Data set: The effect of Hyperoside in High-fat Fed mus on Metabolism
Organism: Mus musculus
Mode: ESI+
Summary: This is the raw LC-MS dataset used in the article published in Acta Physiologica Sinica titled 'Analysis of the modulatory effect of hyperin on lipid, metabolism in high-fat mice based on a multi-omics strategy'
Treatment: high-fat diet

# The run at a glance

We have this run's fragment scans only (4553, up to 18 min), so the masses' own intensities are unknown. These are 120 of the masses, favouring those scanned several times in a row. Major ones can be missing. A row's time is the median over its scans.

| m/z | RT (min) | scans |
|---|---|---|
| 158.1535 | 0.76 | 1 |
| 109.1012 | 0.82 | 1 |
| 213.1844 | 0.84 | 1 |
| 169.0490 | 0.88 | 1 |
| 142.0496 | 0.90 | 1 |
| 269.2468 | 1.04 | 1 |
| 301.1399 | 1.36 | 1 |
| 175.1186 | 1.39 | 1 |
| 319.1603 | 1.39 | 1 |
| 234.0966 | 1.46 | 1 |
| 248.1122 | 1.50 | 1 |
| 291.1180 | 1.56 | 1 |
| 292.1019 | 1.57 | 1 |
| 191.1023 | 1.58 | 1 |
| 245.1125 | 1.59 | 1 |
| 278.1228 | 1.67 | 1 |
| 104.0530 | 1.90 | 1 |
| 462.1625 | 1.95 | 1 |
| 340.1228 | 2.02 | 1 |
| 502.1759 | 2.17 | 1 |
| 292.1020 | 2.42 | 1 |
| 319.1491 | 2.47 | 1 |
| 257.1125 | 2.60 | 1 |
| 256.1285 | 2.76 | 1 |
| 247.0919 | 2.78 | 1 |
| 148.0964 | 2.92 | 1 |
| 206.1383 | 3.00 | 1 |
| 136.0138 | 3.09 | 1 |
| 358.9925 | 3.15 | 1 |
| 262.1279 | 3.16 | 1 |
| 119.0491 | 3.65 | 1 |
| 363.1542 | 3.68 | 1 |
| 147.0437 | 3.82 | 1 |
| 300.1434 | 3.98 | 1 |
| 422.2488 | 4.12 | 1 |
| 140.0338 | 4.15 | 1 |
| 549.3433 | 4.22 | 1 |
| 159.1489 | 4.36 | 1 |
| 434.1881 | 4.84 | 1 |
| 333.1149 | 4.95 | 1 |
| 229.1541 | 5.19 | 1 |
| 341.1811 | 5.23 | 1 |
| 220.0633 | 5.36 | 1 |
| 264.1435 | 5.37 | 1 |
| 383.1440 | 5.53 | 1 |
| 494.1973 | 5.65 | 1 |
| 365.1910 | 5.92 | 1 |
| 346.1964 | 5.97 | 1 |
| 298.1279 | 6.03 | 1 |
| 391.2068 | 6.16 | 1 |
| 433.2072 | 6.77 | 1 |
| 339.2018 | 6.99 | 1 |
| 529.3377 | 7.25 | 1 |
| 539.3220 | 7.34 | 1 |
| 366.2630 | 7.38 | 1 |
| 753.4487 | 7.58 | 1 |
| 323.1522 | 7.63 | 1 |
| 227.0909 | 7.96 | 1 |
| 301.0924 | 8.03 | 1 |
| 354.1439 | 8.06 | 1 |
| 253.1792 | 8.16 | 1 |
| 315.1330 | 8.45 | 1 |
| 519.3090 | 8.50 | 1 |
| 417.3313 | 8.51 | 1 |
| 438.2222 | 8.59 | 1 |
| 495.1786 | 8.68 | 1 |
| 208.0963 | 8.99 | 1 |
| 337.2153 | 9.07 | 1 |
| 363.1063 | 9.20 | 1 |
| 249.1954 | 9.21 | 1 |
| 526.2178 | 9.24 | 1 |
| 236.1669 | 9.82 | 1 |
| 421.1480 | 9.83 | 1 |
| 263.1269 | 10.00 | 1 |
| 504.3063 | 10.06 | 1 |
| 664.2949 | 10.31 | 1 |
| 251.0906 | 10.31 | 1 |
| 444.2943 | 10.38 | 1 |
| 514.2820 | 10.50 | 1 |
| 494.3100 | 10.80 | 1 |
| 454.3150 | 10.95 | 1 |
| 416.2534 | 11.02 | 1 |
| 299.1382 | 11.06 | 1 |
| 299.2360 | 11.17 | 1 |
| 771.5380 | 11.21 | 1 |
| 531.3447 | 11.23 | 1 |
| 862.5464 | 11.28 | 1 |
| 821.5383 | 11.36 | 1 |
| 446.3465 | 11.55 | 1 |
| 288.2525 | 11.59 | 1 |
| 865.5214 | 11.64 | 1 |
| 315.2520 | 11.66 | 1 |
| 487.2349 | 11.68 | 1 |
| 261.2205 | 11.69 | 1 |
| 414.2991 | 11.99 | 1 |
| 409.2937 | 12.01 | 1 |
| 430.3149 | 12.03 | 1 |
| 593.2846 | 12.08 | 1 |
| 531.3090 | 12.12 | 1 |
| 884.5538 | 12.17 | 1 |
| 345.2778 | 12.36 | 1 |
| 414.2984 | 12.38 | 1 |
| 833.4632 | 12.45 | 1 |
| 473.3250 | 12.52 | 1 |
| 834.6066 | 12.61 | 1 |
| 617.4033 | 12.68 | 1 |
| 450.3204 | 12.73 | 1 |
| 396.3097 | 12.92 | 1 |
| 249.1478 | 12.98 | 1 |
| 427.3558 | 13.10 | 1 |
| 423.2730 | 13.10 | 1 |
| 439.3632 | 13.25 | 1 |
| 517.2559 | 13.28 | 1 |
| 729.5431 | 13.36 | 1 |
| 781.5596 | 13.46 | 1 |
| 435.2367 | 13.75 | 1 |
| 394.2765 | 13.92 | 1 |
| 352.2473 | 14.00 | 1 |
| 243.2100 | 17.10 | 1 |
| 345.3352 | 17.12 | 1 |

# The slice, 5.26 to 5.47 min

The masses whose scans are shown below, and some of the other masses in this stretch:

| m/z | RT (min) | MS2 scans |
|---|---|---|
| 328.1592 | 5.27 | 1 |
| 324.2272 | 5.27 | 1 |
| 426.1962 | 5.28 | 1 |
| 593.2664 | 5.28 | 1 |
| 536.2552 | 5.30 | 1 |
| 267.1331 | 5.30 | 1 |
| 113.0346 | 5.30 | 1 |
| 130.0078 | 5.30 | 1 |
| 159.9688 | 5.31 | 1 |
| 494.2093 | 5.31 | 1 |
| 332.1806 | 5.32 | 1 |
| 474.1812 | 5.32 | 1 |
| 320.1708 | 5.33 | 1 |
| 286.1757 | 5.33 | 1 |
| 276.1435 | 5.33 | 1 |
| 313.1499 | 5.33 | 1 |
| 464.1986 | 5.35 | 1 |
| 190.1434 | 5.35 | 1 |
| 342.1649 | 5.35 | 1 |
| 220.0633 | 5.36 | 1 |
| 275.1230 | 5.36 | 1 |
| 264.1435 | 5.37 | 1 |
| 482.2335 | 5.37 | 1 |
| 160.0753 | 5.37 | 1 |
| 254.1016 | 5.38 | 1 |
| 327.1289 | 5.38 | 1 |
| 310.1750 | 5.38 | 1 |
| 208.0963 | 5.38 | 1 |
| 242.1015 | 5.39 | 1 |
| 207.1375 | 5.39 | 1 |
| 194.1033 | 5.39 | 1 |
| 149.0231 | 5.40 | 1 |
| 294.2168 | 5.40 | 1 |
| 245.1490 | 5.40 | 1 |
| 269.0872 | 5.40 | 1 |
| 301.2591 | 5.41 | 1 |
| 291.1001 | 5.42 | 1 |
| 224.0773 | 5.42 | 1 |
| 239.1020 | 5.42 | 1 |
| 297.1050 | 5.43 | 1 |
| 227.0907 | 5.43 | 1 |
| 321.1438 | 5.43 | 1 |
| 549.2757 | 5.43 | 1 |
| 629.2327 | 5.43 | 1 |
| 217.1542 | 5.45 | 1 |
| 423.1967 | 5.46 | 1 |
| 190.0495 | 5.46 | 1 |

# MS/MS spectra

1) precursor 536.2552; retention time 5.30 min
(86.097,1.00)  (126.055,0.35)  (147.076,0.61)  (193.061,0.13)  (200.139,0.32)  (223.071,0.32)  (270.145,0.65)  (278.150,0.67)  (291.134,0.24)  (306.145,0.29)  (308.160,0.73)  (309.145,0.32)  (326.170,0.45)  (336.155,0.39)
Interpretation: Fragments with one fitting formula: 147.076 C5H11N2O3+, 126.055 C6H8NO2+, 86.097 C5H12N+. Formula candidates: C21H38N5O11+, score 0.17.

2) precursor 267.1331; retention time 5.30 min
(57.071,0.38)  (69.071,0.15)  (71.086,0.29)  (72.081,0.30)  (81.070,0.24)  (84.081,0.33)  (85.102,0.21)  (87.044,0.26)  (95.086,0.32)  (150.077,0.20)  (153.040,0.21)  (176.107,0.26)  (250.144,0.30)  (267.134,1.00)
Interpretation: Ion formula probably C13H19N2O4+.

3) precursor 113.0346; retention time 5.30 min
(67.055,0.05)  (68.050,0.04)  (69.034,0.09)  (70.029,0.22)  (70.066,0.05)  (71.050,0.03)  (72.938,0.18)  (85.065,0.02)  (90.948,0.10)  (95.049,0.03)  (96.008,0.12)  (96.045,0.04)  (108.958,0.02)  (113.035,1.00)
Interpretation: Mass differences fit NH3 to 96.008, HNCO to 70.029. Ion C4H5N2O2+, likely [M+H]+ of C4H4N2O2; structure open.

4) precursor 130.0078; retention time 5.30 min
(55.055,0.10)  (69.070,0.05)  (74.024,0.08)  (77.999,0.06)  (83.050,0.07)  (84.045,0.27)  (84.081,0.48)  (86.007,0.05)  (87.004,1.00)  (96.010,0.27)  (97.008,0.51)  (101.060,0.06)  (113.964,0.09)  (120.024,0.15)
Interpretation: Unassigned.

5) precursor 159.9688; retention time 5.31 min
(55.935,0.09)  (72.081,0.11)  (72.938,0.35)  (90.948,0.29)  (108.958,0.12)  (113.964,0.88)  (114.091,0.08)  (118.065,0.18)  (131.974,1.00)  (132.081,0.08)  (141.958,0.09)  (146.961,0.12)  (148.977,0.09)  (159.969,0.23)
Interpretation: Reads as inorganic or metal-containing ion.

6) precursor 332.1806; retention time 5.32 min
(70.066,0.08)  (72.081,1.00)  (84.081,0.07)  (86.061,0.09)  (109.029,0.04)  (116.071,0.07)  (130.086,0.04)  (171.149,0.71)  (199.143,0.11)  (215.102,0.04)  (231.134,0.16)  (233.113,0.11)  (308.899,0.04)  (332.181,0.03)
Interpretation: Ion C14H26N3O6+, likely [M+H]+ of C14H25N3O6; structure open. Likely class: Polypeptides.
Possible structures for C14H25N3O6 [M+H]+ (probability):
  Val-Val-Asp, CC(C)C(N)C(=O)NC(C(=O)NC(CC(=O)O)C(=O)O)C(C)C, p=0.48
  none of these, p=0.52

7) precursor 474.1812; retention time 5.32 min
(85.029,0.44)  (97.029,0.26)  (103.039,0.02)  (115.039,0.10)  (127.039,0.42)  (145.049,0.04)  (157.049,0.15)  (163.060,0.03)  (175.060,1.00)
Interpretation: Assigned product ions: 175.060 C7H11O5+, 157.049 C7H9O4+, 127.039 C6H7O3+, 115.039 C5H7O3+, 97.029 C5H5O2+, 85.029 C4H5O2+. Ion C17H32NO14+, likely [M+NH4]+ of C17H28O14; structure open.

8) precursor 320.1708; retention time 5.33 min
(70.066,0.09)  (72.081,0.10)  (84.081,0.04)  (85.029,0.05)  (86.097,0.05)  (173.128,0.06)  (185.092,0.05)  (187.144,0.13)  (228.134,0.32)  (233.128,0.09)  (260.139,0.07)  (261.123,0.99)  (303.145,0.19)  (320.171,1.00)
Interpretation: Mass differences fit NH3 to 303.145. Tentatively N=C(N)NCCCC1NC(=O)C(Cc2ccc(O)cc2)NC1=O or a related isomer (C15H21N5O3, [M+H]+).

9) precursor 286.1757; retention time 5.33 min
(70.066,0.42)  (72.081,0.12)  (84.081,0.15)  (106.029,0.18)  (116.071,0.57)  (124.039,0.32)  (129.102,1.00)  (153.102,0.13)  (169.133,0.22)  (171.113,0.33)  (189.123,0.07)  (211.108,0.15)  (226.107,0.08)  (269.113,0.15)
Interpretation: Ion C13H24N3O4+, likely [M+H]+ of C13H23N3O4; structure open. Likely class: Carboxylic acids and derivatives.
Possible structures for C13H23N3O4 [M+H]+ (probability):
  NCCCCCC(=O)NCC(=O)N1CCCC1C(=O)O, p=0.17
  CC(=O)NC(CCCCN)C(=O)N1CCCC1C(=O)O (in silico), p=0.07
  none of these, p=0.76

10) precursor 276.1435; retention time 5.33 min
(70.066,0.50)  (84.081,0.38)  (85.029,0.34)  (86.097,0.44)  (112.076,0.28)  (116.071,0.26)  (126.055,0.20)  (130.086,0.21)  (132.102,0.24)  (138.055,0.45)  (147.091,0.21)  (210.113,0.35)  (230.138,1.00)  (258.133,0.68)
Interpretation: Mass differences fit H2O to 258.133, CH2O2 to 230.138, C6H10O4 to 130.086. Fragments with one fitting formula: 116.071 C5H10NO2+, 112.076 C6H10NO+, 86.097 C5H12N+, 85.029 C4H5O2+, 84.081 C5H10N+.

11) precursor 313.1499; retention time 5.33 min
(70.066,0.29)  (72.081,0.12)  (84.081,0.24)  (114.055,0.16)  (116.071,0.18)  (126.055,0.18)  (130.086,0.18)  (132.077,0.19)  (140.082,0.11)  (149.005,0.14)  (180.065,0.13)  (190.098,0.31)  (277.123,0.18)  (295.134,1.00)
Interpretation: Fragments with one fitting formula: 130.086 C6H12NO2+, 126.055 C6H8NO2+, 116.071 C5H10NO2+, 114.055 C5H8NO2+, 70.066 C4H8N+.

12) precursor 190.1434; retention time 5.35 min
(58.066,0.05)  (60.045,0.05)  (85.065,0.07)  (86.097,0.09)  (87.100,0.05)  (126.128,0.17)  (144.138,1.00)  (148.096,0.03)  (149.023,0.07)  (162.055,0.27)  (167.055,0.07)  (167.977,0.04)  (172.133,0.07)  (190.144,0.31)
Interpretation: Ion C9H20NO3+, likely [M+H]+ of C9H19NO3; structure open. Likely class: Carboxylic acids and derivatives.
Possible structures for C9H19NO3 [M+H]+ (probability):
  2-(2-hydroxypropylamino)-3-methylpentanoic acid, CCC(C)C(NCC(C)O)C(=O)O, p=0.18
  2-(2-hydroxypropylamino)hexanoic acid, CCCCC(NCC(C)O)C(=O)O, p=0.13
  2-(2-hydroxypropylamino)-4-methylpentanoic acid, CC(C)CC(NCC(C)O)C(=O)O, p=0.04
  none of these, p=0.65

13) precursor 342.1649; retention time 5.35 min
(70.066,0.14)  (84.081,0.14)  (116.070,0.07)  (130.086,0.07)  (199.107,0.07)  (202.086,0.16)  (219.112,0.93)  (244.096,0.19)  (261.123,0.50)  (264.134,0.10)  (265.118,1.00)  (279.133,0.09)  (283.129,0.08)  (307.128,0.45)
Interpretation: Assigned product ions: 265.118 C13H17N2O4+, 219.112 C12H15N2O2+. Formula C15H23N3O6 ([M+H]+), rings plus double bonds: 6. No structure assigned.

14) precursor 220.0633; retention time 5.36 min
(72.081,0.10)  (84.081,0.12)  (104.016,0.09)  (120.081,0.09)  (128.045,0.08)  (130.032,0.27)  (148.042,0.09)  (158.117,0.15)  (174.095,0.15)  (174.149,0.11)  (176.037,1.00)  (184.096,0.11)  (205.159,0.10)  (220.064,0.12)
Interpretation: Ion C8H14NO4S+, likely [M+H]+ of C8H13NO4S; structure open.

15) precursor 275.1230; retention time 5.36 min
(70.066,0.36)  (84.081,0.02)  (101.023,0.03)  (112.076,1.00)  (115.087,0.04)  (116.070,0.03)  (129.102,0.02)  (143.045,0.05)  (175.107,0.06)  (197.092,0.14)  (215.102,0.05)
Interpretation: Ion C11H19N2O6+, likely [M+H]+ of C11H18N2O6; structure open. Likely class: Carboxylic acids and derivatives.
Possible structures for C11H18N2O6 [M+H]+ (probability):
  CC(=O)NCCCC(NC(=O)CCC(=O)O)C(=O)O (in silico), p=0.19
  CC(=O)NC(CCCNC(=O)CCC(=O)O)C(=O)O (in silico), p=0.05
  none of these, p=0.76

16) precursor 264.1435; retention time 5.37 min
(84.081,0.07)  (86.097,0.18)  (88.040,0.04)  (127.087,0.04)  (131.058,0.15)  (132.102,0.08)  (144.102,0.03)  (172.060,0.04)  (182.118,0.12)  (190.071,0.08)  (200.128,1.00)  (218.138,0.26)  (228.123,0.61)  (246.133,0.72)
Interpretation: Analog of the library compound (CC(C)CC(NC(C=O)C(O)C(O)C(O)CO)C(=O)O); mass difference -30.0106, -CH2O. Formula C11H21NO6, [M+H]+. The formula is firmer than the structure.

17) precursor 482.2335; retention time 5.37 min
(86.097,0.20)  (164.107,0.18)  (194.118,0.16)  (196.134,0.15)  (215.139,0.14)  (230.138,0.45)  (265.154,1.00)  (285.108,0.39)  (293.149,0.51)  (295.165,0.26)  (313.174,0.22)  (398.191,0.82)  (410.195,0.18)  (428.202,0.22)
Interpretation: Mass differences fit 3 H2O to 428.202. Fragments with one fitting formula: 164.107 C10H14NO+, 86.097 C5H12N+.

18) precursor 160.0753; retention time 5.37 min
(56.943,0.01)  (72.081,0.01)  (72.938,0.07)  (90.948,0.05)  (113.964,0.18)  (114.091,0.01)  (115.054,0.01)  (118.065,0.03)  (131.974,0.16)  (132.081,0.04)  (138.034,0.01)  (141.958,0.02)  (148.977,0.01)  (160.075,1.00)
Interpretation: Mass differences fit CO to 132.081, C2H2O to 118.065. Ion formula probably C10H10NO+. The call may need more than this one scan.

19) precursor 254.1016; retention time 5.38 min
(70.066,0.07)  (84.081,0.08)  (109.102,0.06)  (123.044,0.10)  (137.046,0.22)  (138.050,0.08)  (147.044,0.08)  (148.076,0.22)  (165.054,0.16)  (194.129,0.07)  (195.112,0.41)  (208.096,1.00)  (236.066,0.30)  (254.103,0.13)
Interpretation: Ion C12H16NO5+, likely [M+H]+ of C12H15NO5; structure open. Likely class: Carboxylic acids and derivatives.
Possible structures for C12H15NO5 [M+H]+ (probability):
  2-(2-carboxyethylamino)-3-(4-hydroxyphenyl)propanoic acid, O=C(O)CCNC(Cc1ccc(O)cc1)C(=O)O, p=0.14
  COCC(=O)NC(Cc1ccc(O)cc1)C(=O)O, p=0.09
  1-carboxyethyltyrosine, CC(NC(Cc1ccc(O)cc1)C(=O)O)C(=O)O, p=0.08
  COC(=O)CNC(Cc1ccc(O)cc1)C(=O)O, p=0.06
  N-Lactoyl-tyrosine (N-Lac-Tyr), CC(O)C(=O)NC(Cc1ccc(O)cc1)C(=O)O, p=0.05
  none of these, p=0.58

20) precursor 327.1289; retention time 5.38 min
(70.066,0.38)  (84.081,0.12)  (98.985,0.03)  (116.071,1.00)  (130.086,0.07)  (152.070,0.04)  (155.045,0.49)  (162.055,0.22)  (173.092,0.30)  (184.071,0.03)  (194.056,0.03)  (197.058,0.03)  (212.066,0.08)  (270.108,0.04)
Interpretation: Assigned ions: 173.092 C7H13N2O3+, 162.055 C9H8NO2+, 155.045 C6H7N2O3+, 116.071 C5H10NO2+, 84.081 C5H10N+, 70.066 C4H8N+. Ion formula probably C13H19N4O6+.

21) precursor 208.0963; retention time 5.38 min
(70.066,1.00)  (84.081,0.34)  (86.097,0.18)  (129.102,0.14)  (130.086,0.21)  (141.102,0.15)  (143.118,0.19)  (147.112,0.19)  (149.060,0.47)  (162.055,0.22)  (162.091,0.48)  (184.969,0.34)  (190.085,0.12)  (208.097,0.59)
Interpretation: Fragment formulas: 190.085 C11H12NO2+, 162.091 C10H12NO+, 162.055 C9H8NO2+, 149.060 C9H9O2+, 84.081 C5H10N+, 70.066 C4H8N+. Ion formula C11H14NO3+; adduct and structure open.

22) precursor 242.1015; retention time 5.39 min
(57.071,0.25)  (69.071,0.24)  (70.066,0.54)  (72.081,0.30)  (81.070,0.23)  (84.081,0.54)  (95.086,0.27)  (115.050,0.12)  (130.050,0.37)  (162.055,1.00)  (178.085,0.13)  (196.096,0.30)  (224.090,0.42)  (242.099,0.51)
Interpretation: Mass differences fit CH2O2 to 196.096, CH2O2 + H2O to 178.085. [M+H]+ of C11H15NO5; best candidate, uncertain: 2-[[(2E,4E)-hexa-2,4-dienoyl]amino]pentanedioic acid, CC=CC=CC(=O)NC(CCC(=O)O)C(=O)O.
Possible structures for C11H15NO5 [M+H]+ (probability):
  2-[[(2E,4E)-hexa-2,4-dienoyl]amino]pentanedioic acid, CC=CC=CC(=O)NC(CCC(=O)O)C(=O)O, p=0.68
  none of these, p=0.32

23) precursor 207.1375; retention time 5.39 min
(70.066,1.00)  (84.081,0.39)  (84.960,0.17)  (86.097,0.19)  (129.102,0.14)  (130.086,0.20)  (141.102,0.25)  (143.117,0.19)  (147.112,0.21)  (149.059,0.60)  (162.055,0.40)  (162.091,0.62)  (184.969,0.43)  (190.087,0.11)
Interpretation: Fragments with one fitting formula: 141.102 C7H13N2O+, 86.097 C5H12N+, 84.081 C5H10N+.

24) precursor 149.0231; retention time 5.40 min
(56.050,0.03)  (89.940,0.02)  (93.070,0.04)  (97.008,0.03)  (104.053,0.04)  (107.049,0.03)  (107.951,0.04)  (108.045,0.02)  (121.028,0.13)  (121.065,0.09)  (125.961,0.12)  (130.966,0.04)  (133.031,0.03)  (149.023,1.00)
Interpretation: Mass differences fit CO to 121.028. Ion formula C8H5O3+; adduct and structure open. Possibly formed in the source.

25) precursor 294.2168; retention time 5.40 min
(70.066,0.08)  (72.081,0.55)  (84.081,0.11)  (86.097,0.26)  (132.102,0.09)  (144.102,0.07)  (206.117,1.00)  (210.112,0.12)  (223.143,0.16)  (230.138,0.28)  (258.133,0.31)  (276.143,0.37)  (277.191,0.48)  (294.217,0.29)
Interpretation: Peaks explained: 277.191 C16H25N2O2+, 206.117 C12H16NO2+, 72.081 C4H10N+. Ion C16H28N3O2+, likely [M+H]+ of C16H27N3O2; structure open.
Possible structures for C16H27N3O2 [M+H]+ (probability):
  NCCCCNCCCNC(=O)CCc1ccc(O)cc1 (in silico), p=0.09
  NCCCNCCCCNC(=O)CCc1ccc(O)cc1 (in silico), p=0.03
  none of these, p=0.88

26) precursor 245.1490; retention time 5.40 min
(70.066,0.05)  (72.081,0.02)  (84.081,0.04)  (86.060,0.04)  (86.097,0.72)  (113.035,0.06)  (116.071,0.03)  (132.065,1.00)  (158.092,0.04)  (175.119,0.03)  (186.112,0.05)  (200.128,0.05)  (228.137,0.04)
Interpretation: Assigned ions: 132.065 C5H10NO3+, 86.097 C5H12N+. Tentatively CC(C)CC(N)C(=O)N1CC(O)CC1C(=O)O or a related isomer (C11H20N2O4, [M+H]+). Likely class: Carboxylic acids and derivatives.

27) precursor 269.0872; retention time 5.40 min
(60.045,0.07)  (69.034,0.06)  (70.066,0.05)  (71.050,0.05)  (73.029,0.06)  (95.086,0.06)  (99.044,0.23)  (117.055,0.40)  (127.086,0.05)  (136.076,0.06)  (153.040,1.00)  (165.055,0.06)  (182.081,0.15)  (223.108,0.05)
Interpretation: Ion C10H13N4O5+, likely [M+H]+ of C10H12N4O5; structure open.

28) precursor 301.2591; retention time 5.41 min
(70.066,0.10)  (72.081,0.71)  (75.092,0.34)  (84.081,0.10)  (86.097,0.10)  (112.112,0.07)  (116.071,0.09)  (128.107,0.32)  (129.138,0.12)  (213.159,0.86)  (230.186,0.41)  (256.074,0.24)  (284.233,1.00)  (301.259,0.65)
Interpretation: Ion C15H33N4O2+, likely [M+H]+ of C15H32N4O2; structure open.

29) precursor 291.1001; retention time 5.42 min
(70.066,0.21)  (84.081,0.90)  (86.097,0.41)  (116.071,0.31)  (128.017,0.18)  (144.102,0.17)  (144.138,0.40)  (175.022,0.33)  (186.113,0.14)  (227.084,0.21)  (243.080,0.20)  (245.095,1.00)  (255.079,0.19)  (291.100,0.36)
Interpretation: Mass differences fit 2 H2O to 255.079, CH2O2 to 245.095, CH2O2 + H2O to 227.084. Assigned product ions: 245.095 C10H17N2O3S+, 144.138 C8H18NO+, 116.071 C5H10NO2+, 86.097 C5H12N+, 84.081 C5H10N+, 70.066 C4H8N+. Ion C11H19N2O5S+, likely [M+H]+ of C11H18N2O5S; structure open. Likely class: Carboxylic acids and derivatives.

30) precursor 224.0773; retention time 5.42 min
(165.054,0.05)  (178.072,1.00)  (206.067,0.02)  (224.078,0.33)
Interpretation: Ion C8H10N5O3+, likely [M+H]+ of C8H9N5O3; structure open.
Possible structures for C8H9N5O3 [M+H]+ (probability):
  2-[(6-oxo-1,7-dihydropurin-2-yl)amino]propanoic acid, CC(Nc1nc2nc[nH]c2c(=O)[nH]1)C(=O)O, p=0.49
  N2-Carboxyethyl-guanine, O=C(O)CCNc1nc2nc[nH]c2c(=O)[nH]1, p=0.08
  none of these, p=0.43

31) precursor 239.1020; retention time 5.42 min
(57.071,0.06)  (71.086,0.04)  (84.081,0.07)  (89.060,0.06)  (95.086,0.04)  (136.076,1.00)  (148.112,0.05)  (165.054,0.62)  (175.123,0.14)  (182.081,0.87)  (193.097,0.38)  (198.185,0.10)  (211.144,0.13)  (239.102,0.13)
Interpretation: Assigned product ions: 193.097 C10H13N2O2+, 182.081 C9H12NO3+, 165.054 C9H9O3+, 136.076 C8H10NO+. Tentative: Gly-Tyr (C11H14N2O4, [M+H]+), NCC(O)=NC(Cc1ccc(O)cc1)C(=O)O, or a close isomer.

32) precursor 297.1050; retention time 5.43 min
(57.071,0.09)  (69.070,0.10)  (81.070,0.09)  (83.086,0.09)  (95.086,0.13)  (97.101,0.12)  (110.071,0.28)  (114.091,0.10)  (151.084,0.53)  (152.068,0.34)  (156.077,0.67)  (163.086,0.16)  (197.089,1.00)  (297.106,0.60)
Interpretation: Elutes with scan 15, and together they fit one molecule, C11H18N2O6, as [M+H]+ there and [M+Na]+ here. That would make the ion C11H18N2NaO6+.

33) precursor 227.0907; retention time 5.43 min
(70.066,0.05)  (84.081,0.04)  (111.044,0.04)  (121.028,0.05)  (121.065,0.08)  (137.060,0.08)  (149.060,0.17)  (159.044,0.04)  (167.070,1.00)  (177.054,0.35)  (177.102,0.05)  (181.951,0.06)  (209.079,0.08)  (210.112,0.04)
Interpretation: Fragments: 177.054 C10H9O3+, 167.070 C9H11O3+, 149.060 C9H9O2+, 137.060 C8H9O2+, 121.065 C8H9O+, 121.028 C7H5O2+. Ion C11H15O5+, likely [M+H]+ of C11H14O5; structure open.

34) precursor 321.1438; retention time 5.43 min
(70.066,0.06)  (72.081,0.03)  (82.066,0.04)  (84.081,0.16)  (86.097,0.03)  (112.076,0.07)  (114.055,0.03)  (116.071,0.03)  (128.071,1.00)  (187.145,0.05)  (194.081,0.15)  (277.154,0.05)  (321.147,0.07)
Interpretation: Fragments: 128.071 C6H10NO2+, 84.081 C5H10N+. Ion C16H21N2O5+, likely [M+H]+ of C16H20N2O5; structure open. Likely class: Carboxylic acids and derivatives.
Possible structures for C16H20N2O5 [M+H]+ (probability):
  O=C(CN1CCCC1C(=O)O)NC(Cc1ccccc1)C(=O)O (in silico), p=0.19
  none of these, p=0.81

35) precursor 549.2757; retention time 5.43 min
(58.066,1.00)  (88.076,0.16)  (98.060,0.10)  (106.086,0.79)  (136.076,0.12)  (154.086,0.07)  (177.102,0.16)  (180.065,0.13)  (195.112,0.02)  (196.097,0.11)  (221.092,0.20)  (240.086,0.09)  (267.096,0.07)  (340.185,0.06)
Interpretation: Fragments with one fitting formula: 154.086 C8H12NO2+, 136.076 C8H10NO+, 106.086 C4H12NO2+, 98.060 C5H8NO+, 88.076 C4H10NO+.

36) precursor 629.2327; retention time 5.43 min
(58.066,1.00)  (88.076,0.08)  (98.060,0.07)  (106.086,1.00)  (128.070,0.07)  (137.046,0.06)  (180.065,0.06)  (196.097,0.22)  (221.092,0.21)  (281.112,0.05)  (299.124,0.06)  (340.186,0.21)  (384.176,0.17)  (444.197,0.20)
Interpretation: Fragments with one fitting formula: 137.046 C5H5N4O+, 128.070 C6H10NO2+, 106.086 C4H12NO2+, 98.060 C5H8NO+, 88.076 C4H10NO+.

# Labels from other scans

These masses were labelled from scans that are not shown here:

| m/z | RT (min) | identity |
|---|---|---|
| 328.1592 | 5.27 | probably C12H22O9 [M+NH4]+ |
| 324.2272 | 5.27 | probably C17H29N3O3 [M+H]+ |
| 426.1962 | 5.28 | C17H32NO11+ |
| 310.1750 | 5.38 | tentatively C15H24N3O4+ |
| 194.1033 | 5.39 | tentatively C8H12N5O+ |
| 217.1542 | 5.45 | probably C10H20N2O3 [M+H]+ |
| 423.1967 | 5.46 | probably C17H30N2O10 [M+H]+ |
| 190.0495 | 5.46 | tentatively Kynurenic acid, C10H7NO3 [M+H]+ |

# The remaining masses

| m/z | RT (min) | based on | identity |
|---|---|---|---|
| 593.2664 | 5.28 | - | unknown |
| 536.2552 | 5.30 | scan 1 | unknown |
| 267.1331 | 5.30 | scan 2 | tentatively C13H19N2O4+ |
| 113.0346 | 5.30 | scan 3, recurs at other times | probably C4H4N2O2 [M+H]+ (perhaps background, or a peak's tail) |
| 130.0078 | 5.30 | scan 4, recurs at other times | unknown (perhaps background, or a peak's tail) |
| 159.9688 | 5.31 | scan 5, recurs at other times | probably an inorganic or metal-containing ion (perhaps background, or a peak's tail) |
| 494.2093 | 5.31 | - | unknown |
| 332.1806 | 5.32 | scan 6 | probably C14H25N3O6 [M+H]+ |
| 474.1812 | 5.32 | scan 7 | probably C17H28O14 [M+NH4]+ |
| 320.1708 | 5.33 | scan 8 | tentatively N=C(N)NCCCC1NC(=O)C(Cc2ccc(O)cc2)NC1=O or an isomer, C15H21N5O3 [M+H]+ |
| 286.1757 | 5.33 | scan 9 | probably C13H23N3O4 [M+H]+ |
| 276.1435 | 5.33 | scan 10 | unknown |
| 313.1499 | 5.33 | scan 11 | unknown |
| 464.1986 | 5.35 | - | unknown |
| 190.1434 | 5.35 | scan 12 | probably C9H19NO3 [M+H]+ |
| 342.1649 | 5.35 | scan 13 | probably C15H23N3O6 [M+H]+ |
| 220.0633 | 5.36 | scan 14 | probably C8H13NO4S [M+H]+ |
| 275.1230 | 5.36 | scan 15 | probably C11H18N2O6 [M+H]+ |
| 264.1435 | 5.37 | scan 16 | probably C11H21NO6 [M+H]+ |
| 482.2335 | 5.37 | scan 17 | unknown |
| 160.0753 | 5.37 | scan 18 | tentatively C10H10NO+ |
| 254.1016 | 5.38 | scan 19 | probably C12H15NO5 [M+H]+ |
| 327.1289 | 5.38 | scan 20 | tentatively C13H19N4O6+ |
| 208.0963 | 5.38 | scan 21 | C11H14NO3+ |
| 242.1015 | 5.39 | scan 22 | tentatively 2-[[(2E,4E)-hexa-2,4-dienoyl]amino]pentanedioic acid, C11H15NO5 [M+H]+ |
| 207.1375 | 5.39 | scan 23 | unknown |
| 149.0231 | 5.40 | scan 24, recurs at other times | probably C8H5O3+ (perhaps background, or a peak's tail) |
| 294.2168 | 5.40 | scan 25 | probably C16H27N3O2 [M+H]+ |
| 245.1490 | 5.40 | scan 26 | tentatively CC(C)CC(N)C(=O)N1CC(O)CC1C(=O)O or an isomer, C11H20N2O4 [M+H]+ |
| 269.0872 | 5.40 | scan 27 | probably C10H12N4O5 [M+H]+ |
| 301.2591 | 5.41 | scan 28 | probably C15H32N4O2 [M+H]+ |
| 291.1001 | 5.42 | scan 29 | probably C11H18N2O5S [M+H]+ |
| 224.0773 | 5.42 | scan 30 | probably C8H9N5O3 [M+H]+ |
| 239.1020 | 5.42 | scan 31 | tentatively Gly-Tyr or an isomer, C11H14N2O4 [M+H]+ |
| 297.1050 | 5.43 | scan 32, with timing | probably [M+Na]+ of the molecule that gives 275.1230 (C11H18N2O6) |
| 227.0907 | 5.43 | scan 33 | probably C11H14O5 [M+H]+ |
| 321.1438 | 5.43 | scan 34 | probably C16H20N2O5 [M+H]+ |
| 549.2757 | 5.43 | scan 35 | unknown |
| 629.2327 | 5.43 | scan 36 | unknown |

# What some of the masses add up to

- At 5.36 min, 2 masses probably come from one molecule, C11H18N2O6: 275.1230 [M+H]+ and 297.1050 [M+Na]+.